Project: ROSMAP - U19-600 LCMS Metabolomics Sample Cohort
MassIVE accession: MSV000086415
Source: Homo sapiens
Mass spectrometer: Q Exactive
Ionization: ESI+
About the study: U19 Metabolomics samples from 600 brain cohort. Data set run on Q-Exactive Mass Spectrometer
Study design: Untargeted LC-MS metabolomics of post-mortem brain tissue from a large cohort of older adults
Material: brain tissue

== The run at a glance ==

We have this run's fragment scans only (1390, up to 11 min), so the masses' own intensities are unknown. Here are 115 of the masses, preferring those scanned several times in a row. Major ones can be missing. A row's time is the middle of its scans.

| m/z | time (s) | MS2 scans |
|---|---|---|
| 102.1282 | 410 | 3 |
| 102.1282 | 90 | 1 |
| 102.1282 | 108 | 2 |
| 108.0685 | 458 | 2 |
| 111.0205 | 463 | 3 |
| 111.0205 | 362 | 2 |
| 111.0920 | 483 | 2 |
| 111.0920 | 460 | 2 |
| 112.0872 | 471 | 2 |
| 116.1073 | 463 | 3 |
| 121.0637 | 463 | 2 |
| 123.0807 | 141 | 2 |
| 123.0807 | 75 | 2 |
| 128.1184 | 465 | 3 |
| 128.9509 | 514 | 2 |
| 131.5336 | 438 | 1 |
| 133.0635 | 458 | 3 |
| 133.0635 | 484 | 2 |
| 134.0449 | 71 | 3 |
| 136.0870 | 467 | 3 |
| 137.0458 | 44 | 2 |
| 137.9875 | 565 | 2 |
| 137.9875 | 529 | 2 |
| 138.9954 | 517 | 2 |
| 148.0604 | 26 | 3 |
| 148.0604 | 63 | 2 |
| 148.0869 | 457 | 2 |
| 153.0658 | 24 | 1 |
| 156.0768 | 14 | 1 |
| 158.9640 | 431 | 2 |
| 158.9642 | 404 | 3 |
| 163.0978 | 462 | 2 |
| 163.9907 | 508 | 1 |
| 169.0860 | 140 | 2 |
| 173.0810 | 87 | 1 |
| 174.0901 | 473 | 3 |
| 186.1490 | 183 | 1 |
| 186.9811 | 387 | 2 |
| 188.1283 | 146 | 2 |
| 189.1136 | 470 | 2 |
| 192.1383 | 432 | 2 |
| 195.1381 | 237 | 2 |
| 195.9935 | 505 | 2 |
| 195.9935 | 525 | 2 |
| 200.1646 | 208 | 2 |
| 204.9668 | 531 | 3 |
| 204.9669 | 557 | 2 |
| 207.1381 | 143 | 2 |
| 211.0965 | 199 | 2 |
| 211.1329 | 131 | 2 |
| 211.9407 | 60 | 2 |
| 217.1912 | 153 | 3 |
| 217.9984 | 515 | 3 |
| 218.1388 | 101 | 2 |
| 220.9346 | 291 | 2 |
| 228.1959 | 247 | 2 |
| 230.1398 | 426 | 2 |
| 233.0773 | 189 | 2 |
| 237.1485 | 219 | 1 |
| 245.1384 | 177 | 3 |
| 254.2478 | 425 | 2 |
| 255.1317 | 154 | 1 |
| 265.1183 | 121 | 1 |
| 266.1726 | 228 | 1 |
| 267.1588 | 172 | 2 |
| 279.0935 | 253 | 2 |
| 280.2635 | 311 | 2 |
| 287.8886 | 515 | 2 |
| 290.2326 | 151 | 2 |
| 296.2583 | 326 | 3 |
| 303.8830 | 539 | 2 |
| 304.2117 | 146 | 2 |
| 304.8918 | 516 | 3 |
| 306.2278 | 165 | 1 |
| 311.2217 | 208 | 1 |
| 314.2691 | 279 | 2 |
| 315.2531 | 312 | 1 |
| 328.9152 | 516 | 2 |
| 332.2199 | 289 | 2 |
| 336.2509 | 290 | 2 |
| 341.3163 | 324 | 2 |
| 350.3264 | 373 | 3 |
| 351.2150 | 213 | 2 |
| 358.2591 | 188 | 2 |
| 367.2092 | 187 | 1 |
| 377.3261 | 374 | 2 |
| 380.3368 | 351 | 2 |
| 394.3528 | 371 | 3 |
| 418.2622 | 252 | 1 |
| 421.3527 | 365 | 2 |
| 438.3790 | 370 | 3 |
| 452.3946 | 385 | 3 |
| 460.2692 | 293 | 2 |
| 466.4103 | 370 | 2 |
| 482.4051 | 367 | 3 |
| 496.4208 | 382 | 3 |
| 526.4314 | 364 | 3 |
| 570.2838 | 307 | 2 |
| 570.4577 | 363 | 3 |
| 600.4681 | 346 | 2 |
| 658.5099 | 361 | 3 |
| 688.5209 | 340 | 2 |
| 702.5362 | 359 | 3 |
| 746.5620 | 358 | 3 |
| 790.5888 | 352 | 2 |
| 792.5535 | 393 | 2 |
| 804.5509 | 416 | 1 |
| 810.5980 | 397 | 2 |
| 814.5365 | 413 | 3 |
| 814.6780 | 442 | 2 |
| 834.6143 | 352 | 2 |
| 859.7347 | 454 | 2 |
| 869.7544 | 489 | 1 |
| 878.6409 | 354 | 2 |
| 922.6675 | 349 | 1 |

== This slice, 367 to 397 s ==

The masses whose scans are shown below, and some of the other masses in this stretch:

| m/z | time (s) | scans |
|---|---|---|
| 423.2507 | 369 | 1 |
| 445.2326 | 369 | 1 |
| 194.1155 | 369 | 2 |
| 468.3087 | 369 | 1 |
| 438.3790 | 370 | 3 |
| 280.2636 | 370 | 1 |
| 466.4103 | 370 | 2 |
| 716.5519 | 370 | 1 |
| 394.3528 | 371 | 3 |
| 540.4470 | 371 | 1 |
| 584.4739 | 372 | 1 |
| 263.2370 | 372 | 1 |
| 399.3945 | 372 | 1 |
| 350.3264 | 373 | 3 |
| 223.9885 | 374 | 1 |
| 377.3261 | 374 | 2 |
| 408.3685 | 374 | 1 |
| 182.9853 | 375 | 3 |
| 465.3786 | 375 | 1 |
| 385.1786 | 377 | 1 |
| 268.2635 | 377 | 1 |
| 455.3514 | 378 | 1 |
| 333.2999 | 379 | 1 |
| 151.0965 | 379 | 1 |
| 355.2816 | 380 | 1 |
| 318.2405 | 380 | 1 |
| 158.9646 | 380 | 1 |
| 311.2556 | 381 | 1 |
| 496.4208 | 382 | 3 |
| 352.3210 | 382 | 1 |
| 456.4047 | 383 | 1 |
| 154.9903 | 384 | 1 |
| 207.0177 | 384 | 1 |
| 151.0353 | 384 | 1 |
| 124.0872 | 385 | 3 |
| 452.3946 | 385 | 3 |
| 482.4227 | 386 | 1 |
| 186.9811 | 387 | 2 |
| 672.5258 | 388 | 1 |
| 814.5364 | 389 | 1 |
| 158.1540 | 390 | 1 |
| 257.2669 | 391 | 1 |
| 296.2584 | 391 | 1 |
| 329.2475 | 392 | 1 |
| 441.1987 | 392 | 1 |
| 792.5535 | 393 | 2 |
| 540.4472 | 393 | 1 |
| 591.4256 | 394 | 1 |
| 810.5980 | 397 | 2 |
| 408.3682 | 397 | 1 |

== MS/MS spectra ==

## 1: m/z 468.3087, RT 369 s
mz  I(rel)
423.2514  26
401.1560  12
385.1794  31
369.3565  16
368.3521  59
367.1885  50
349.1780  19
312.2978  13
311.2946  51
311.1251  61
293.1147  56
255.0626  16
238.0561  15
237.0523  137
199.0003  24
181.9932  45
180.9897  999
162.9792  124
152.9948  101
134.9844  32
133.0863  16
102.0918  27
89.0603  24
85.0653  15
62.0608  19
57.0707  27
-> C22H47NO7P+; most likely C22H43O7P as [M+NH4]+. No structure assigned.
Fragment ions:
  152.9948 C3H6O5P+
  162.9792 C4H4O5P+
  180.9897 C4H6O6P+
  237.0523 C8H14O6P+
  311.2946 C20H39O2+
  367.1885 C16H32O7P+

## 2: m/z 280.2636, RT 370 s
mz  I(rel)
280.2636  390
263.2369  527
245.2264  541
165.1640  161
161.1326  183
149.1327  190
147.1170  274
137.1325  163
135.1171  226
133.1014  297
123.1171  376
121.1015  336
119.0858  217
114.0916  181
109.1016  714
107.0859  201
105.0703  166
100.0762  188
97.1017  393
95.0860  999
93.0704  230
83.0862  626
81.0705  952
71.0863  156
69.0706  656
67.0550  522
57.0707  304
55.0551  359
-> Tentatively the lipid FA 18:2 amide (C18H33NO, [M+H]+).
Fragment ions:
  55.0551 C4H7+
  57.0707 C4H9+
  67.0550 C5H7+
  69.0706 C5H9+
  71.0863 C5H11+
  81.0705 C6H9+
  83.0862 C6H11+
  93.0704 C7H9+
  95.0860 C7H11+
  97.1017 C7H13+
  100.0762 C5H10NO+
  105.0703 C8H9+
  107.0859 C8H11+
  109.1016 C8H13+
  114.0916 C6H12NO+
  119.0858 C9H11+
  121.1015 C9H13+
  123.1171 C9H15+
  133.1014 C10H13+
  135.1171 C10H15+
  137.1325 C10H17+
  147.1170 C11H15+
  149.1327 C11H17+
  165.1640 C12H21+
  245.2264 C18H29+ loss of H2O + NH3
  263.2369 C18H31O+ loss of NH3
  280.2636 precursor

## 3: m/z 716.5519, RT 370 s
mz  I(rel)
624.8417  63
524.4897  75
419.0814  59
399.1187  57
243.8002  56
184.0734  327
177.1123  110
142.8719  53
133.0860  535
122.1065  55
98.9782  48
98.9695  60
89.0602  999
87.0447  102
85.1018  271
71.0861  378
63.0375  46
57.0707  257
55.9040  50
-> Fragments with one fitting formula: 133.0860 C6H13O3+, 89.0602 C4H9O2+, 87.0447 C4H7O2+, 85.1018 C6H13+, 71.0861 C5H11+. Commonly read as 133.0860 (polyethylene glycol unit), 89.0602 (polyethylene glycol unit), though other structures fit. Formula: undetermined. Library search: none.

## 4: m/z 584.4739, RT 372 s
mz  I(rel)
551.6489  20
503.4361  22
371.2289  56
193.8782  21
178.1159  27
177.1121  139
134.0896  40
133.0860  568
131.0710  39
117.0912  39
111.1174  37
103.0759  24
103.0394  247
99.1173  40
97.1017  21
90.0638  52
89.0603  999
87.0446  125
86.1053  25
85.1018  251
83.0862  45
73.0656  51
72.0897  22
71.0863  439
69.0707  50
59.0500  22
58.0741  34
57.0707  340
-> Tentatively CCCCCCCCCCCCCCOCCOCCOCCOCCOCCOCCOCCOCCO or a related isomer (C30H62O9, [M+NH4]+). Likely class: Organooxygen compounds.
Fragment ions:
  57.0707 C4H9+
  69.0707 C5H9+
  71.0863 C5H11+
  73.0656 C4H9O+
  83.0862 C6H11+
  85.1018 C6H13+
  87.0446 C4H7O2+
  89.0603 C4H9O2+
  103.0394 C4H7O3+
  133.0860 C6H13O3+
  177.1121 C8H17O4+
  371.2289 C16H35O9+

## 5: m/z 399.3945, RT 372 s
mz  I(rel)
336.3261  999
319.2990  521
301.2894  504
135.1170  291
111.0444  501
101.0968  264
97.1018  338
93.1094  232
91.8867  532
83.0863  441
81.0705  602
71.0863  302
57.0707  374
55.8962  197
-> Fragments with one fitting formula: 135.1170 C10H15+, 111.0444 C6H7O2+, 101.0968 C6H13O+, 97.1018 C7H13+, 81.0705 C6H9+. Formula: undetermined. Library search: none.

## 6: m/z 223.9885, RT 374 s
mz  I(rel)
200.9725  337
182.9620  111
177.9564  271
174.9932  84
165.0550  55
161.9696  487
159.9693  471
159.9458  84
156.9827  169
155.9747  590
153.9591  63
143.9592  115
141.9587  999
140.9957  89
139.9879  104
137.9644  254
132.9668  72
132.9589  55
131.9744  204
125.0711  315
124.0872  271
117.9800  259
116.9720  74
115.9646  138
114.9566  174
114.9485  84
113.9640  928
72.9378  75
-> Likely inorganic or metal-containing ion.

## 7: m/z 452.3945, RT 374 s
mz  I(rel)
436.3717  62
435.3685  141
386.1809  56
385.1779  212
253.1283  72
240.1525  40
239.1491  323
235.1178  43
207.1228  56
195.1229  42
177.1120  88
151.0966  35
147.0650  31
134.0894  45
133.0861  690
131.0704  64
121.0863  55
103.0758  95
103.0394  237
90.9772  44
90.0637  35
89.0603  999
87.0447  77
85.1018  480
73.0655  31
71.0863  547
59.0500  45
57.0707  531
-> Tentatively CCCCCCCCCCCCCCOCCOCCOCCOCCOCCO or a related isomer (C24H50O6, [M+NH4]+). Likely class: Organooxygen compounds.
Fragment ions:
  57.0707 C4H9+
  59.0500 C3H7O+
  71.0863 C5H11+
  85.1018 C6H13+
  87.0447 C4H7O2+
  103.0394 C4H7O3+
  103.0758 C5H11O2+
  121.0863 C5H13O3+
  131.0704 C6H11O3+
  195.1229 C8H19O5+
  207.1228 C9H19O5+
  239.1491 C10H23O6+
  435.3685 C24H51O6+ loss of NH3

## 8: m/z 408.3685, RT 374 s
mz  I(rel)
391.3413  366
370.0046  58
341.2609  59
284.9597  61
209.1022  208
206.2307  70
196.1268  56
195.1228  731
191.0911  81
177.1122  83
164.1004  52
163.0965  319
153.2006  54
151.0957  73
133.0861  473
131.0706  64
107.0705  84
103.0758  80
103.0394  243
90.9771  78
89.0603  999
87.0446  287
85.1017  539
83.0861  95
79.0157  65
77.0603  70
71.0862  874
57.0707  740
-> Tentatively 2-[2-[2-(2-tetradecoxyethoxy)ethoxy]ethoxy]ethanol, CCCCCCCCCCCCCCOCCOCCOCCOCCO or a related isomer (C22H46O5, [M+NH4]+). Likely class: Organooxygen compounds.
Structure candidates for C22H46O5 [M+NH4]+, most likely first:
  2-[2-[2-(2-tetradecoxyethoxy)ethoxy]ethoxy]ethanol, CCCCCCCCCCCCCCOCCOCCOCCOCCO (0.20)
  something else (0.80)
Fragment ions:
  57.0707 C4H9+
  71.0862 C5H11+
  77.0603 C3H9O2+
  83.0861 C6H11+
  85.1017 C6H13+
  87.0446 C4H7O2+
  103.0394 C4H7O3+
  103.0758 C5H11O2+
  107.0705 C4H11O3+
  131.0706 C6H11O3+
  163.0965 C7H15O4+
  195.1228 C8H19O5+

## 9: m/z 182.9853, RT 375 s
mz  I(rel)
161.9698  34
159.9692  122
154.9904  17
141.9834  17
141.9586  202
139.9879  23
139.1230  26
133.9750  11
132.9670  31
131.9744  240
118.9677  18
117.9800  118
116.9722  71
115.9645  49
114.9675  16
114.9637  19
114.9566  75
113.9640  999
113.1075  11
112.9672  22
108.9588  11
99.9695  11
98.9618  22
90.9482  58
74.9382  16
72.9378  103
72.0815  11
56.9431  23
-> Likely inorganic or metal-containing ion.

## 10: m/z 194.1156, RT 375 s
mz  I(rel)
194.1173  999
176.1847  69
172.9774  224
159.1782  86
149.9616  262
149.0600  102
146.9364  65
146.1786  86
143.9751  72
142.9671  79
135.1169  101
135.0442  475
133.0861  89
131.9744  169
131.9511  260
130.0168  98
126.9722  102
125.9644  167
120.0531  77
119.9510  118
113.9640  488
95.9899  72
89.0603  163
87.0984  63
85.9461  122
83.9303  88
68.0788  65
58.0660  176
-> Fragments with one fitting formula: 133.0861 C6H13O3+, 89.0603 C4H9O2+. Commonly read as 133.0861 (polyethylene glycol unit), 89.0603 (polyethylene glycol unit), though other structures fit. Formula: undetermined. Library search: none.

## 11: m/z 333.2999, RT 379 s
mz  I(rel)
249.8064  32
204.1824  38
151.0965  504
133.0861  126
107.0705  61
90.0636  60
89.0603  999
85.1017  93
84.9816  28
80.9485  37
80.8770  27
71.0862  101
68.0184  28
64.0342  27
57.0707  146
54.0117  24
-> Tentatively 2-[2-(2-tridecoxyethoxy)ethoxy]ethanol, CCCCCCCCCCCCCOCCOCCOCCO or a related isomer (C19H40O4, [M+H]+). Likely class: Organooxygen compounds.
Fragment ions:
  57.0707 C4H9+
  71.0862 C5H11+
  85.1017 C6H13+
  107.0705 C4H11O3+
  151.0965 C6H15O4+

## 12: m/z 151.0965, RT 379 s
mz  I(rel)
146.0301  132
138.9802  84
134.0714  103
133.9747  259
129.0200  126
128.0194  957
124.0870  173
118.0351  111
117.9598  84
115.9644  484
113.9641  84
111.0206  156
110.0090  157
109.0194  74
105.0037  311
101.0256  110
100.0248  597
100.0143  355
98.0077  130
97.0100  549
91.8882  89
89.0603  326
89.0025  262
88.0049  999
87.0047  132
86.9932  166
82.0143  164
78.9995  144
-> C6H15O4+; most likely C6H14O4 as [M+H]+. No structure assigned. Much of the strong signal is not assigned to this ion.

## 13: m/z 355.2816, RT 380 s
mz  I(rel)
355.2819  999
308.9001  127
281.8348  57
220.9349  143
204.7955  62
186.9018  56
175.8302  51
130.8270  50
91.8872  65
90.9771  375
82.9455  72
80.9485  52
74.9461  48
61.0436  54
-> Elutes with scan 11, and the two masses fit one molecule, C19H40O4, as [M+H]+ there and [M+Na]+ here. That would make the ion C19H40NaO4+.

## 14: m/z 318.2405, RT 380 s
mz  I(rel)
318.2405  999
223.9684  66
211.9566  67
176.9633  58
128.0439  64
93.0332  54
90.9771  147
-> Ion formula C18H33NNaO2+; adduct and structure open. This ion alone may not settle the call.

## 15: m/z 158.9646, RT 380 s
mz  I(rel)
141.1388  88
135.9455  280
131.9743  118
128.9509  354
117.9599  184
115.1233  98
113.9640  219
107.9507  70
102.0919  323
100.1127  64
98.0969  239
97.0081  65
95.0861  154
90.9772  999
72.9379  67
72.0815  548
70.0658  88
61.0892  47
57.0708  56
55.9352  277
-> Likely salt cluster ion. A better scan would help confirm this.

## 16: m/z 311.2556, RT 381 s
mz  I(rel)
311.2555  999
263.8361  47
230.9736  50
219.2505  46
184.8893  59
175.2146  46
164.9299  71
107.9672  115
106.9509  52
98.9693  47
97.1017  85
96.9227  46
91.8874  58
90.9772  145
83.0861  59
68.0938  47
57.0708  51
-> Ion formula C17H36NaO3+; adduct and structure open. This ion alone may not settle the call.

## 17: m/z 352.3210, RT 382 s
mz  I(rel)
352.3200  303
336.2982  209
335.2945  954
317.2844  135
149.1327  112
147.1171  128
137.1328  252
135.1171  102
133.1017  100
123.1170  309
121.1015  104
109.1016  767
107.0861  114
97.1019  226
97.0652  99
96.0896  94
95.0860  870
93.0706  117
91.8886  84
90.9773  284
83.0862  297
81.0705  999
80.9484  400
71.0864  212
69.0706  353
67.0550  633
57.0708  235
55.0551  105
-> C22H42NO2+; most likely C22H38O2 as [M+NH4]+. No structure assigned. Likely class: Fatty Acyls.
Fragment ions:
  55.0551 C4H7+
  57.0708 C4H9+
  67.0550 C5H7+
  69.0706 C5H9+
  71.0864 C5H11+
  81.0705 C6H9+
  83.0862 C6H11+
  93.0706 C7H9+
  95.0860 C7H11+
  97.0652 C6H9O+
  97.1019 C7H13+
  107.0861 C8H11+
  109.1016 C8H13+
  121.1015 C9H13+
  123.1170 C9H15+
  133.1017 C10H13+
  135.1171 C10H15+
  137.1328 C10H17+
  147.1171 C11H15+
  149.1327 C11H17+
  317.2844 C22H37O+ loss of H2O + NH3
  335.2945 C22H39O2+ loss of NH3
  352.3200 precursor

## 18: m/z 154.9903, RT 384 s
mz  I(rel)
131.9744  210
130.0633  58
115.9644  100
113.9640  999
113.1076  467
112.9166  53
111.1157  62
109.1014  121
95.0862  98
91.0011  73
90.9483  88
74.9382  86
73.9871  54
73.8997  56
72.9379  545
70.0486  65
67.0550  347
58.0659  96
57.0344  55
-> Probably not a sample metabolite as such: iron adduct ion, FeC4H7N2O+.

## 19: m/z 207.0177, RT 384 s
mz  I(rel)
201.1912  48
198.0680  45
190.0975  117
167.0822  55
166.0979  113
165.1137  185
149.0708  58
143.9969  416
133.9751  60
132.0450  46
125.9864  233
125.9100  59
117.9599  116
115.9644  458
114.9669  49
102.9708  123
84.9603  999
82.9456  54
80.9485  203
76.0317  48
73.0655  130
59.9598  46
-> Likely inorganic or metal-containing ion.

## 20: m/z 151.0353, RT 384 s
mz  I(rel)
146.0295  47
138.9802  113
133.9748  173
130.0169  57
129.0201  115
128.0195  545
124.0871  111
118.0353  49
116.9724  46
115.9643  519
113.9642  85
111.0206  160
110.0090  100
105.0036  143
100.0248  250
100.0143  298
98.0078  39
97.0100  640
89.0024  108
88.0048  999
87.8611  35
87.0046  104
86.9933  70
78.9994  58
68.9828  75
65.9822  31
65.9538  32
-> Probably not a sample metabolite as such: magnesium adduct ion, MgC5H7N2O2+. A better scan would help confirm this.

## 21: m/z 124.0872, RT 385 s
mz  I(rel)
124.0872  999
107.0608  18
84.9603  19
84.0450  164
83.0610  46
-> Best ion formula, uncertain: C6H10N3+.

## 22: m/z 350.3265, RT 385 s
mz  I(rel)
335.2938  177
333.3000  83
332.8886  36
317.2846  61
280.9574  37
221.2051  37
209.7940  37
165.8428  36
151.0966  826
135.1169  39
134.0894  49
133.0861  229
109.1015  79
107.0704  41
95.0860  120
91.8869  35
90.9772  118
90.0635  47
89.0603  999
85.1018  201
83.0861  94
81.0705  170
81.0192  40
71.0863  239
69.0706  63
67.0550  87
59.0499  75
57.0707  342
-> Tentatively 2-[2-(2-tridecoxyethoxy)ethoxy]ethanol, CCCCCCCCCCCCCOCCOCCOCCO or a related isomer (C19H40O4, [M+NH4]+). Likely class: Organooxygen compounds.
Fragment ions:
  57.0707 C4H9+
  59.0499 C3H7O+
  67.0550 C5H7+
  69.0706 C5H9+
  71.0863 C5H11+
  81.0705 C6H9+
  83.0861 C6H11+
  85.1018 C6H13+
  95.0860 C7H11+
  107.0704 C4H11O3+
  109.1015 C8H13+
  151.0966 C6H15O4+
  333.3000 C19H41O4+ loss of NH3

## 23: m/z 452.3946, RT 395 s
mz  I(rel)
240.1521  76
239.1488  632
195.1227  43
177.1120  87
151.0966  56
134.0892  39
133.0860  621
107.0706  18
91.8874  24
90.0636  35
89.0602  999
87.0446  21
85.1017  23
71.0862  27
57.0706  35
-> [M+NH4]+ of C24H50O6; probably CCCCCCCCCCCCCCOCCOCCOCCOCCOCCO or a near isomer. Likely class: Organooxygen compounds.
Fragment ions:
  151.0966 C6H15O4+
  195.1227 C8H19O5+
  239.1488 C10H23O6+

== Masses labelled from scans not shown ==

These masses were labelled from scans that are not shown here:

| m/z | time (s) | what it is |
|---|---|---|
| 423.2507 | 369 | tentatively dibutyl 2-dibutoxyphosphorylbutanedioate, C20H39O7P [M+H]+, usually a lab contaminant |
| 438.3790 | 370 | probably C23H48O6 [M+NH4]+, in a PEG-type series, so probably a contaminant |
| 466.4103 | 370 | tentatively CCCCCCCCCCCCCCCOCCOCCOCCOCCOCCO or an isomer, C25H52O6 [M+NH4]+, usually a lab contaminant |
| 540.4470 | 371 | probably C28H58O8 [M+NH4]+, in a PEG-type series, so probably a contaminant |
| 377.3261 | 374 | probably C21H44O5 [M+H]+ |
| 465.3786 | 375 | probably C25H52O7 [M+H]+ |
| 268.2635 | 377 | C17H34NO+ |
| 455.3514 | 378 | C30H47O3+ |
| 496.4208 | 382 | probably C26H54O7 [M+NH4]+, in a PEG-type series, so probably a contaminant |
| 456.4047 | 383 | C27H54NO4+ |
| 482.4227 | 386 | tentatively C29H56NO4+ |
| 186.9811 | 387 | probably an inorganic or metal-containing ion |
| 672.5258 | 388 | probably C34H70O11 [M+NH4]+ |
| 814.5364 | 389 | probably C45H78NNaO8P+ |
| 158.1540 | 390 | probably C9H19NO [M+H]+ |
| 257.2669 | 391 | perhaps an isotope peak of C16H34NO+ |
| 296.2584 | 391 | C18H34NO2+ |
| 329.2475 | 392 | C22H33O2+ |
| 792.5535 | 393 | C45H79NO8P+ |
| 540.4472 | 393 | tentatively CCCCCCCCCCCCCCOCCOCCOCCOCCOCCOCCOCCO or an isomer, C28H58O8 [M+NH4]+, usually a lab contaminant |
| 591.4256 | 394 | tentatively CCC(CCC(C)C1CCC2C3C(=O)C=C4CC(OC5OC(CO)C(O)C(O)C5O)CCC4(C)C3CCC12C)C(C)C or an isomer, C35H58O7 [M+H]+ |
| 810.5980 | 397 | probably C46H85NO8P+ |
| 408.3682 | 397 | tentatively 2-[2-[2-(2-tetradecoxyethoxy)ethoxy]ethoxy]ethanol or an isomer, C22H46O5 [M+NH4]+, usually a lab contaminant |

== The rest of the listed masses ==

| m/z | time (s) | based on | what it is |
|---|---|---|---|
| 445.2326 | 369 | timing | probably [M+Na]+ of the molecule that gives 423.2507 (tentatively dibutyl 2-dibutoxyphosphorylbutanedioate), usually a lab contaminant |
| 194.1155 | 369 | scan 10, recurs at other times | unknown (perhaps background, or a peak's tail) |
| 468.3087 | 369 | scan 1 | probably C22H43O7P [M+NH4]+ |
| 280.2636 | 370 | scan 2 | tentatively FA 18:2 amide, C18H33NO [M+H]+ |
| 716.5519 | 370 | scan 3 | unknown |
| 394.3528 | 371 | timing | probably [M+NH4]+ of the molecule that gives 377.3261 (C21H44O5) |
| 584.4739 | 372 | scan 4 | tentatively CCCCCCCCCCCCCCOCCOCCOCCOCCOCCOCCOCCOCCO or an isomer, C30H62O9 [M+NH4]+, usually a lab contaminant |
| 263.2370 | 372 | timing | probably [M+H-NH3]+ of the molecule that gives 280.2636 (tentatively FA 18:2 amide) |
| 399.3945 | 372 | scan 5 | unknown |
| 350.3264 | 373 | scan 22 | tentatively 2-[2-(2-tridecoxyethoxy)ethoxy]ethanol or an isomer, C19H40O4 [M+NH4]+, usually a lab contaminant |
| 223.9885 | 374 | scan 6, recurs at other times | probably an inorganic or metal-containing ion (perhaps background, or a peak's tail) |
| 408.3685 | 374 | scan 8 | tentatively 2-[2-[2-(2-tetradecoxyethoxy)ethoxy]ethoxy]ethanol or an isomer, C22H46O5 [M+NH4]+, usually a lab contaminant |
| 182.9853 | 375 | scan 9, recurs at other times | probably an inorganic or metal-containing ion (perhaps background, or a peak's tail) |
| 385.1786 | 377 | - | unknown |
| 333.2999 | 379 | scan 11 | tentatively 2-[2-(2-tridecoxyethoxy)ethoxy]ethanol or an isomer, C19H40O4 [M+H]+, usually a lab contaminant |
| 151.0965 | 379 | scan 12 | probably C6H14O4 [M+H]+ (the spectrum may be mixed) |
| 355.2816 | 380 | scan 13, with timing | probably [M+Na]+ of the molecule that gives 333.2999 (tentatively 2-[2-(2-tridecoxyethoxy)ethoxy]ethanol or an isomer), usually a lab contaminant |
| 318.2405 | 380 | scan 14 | probably C18H33NNaO2+ |
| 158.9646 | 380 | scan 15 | probably a salt cluster ion |
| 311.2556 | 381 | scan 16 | probably C17H36NaO3+ |
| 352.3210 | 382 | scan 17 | probably C22H38O2 [M+NH4]+ |
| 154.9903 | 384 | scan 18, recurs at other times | probably an iron adduct ion (perhaps background, or a peak's tail) |
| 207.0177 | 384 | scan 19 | probably an inorganic or metal-containing ion |
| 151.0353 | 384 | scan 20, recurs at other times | probably a magnesium adduct ion (perhaps background, or a peak's tail) |
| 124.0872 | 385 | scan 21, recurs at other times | tentatively C6H10N3+ (perhaps background, or a peak's tail) |
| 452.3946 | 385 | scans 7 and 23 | likely CCCCCCCCCCCCCCOCCOCCOCCOCCOCCO or an isomer, C24H50O6 [M+NH4]+, usually a lab contaminant |
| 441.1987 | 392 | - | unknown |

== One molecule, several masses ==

- At 369 s, 2 masses probably come from one molecule, tentatively dibutyl 2-dibutoxyphosphorylbutanedioate (C20H39O7P), usually a lab contaminant: 423.2507 [M+H]+ and 445.2326 [M+Na]+.
- At 370 s, 2 masses probably come from one molecule, tentatively FA 18:2 amide (C18H33NO): 280.2636 [M+H]+ and 263.2370 [M+H-NH3]+.
- At 374 s, 2 masses probably come from one molecule, C21H44O5: 377.3261 [M+H]+ and 394.3528 [M+NH4]+.
- At 379 s, 2 masses probably come from one molecule, tentatively 2-[2-(2-tridecoxyethoxy)ethoxy]ethanol or an isomer (C19H40O4), usually a lab contaminant: 333.2999 [M+H]+ and 355.2816 [M+Na]+.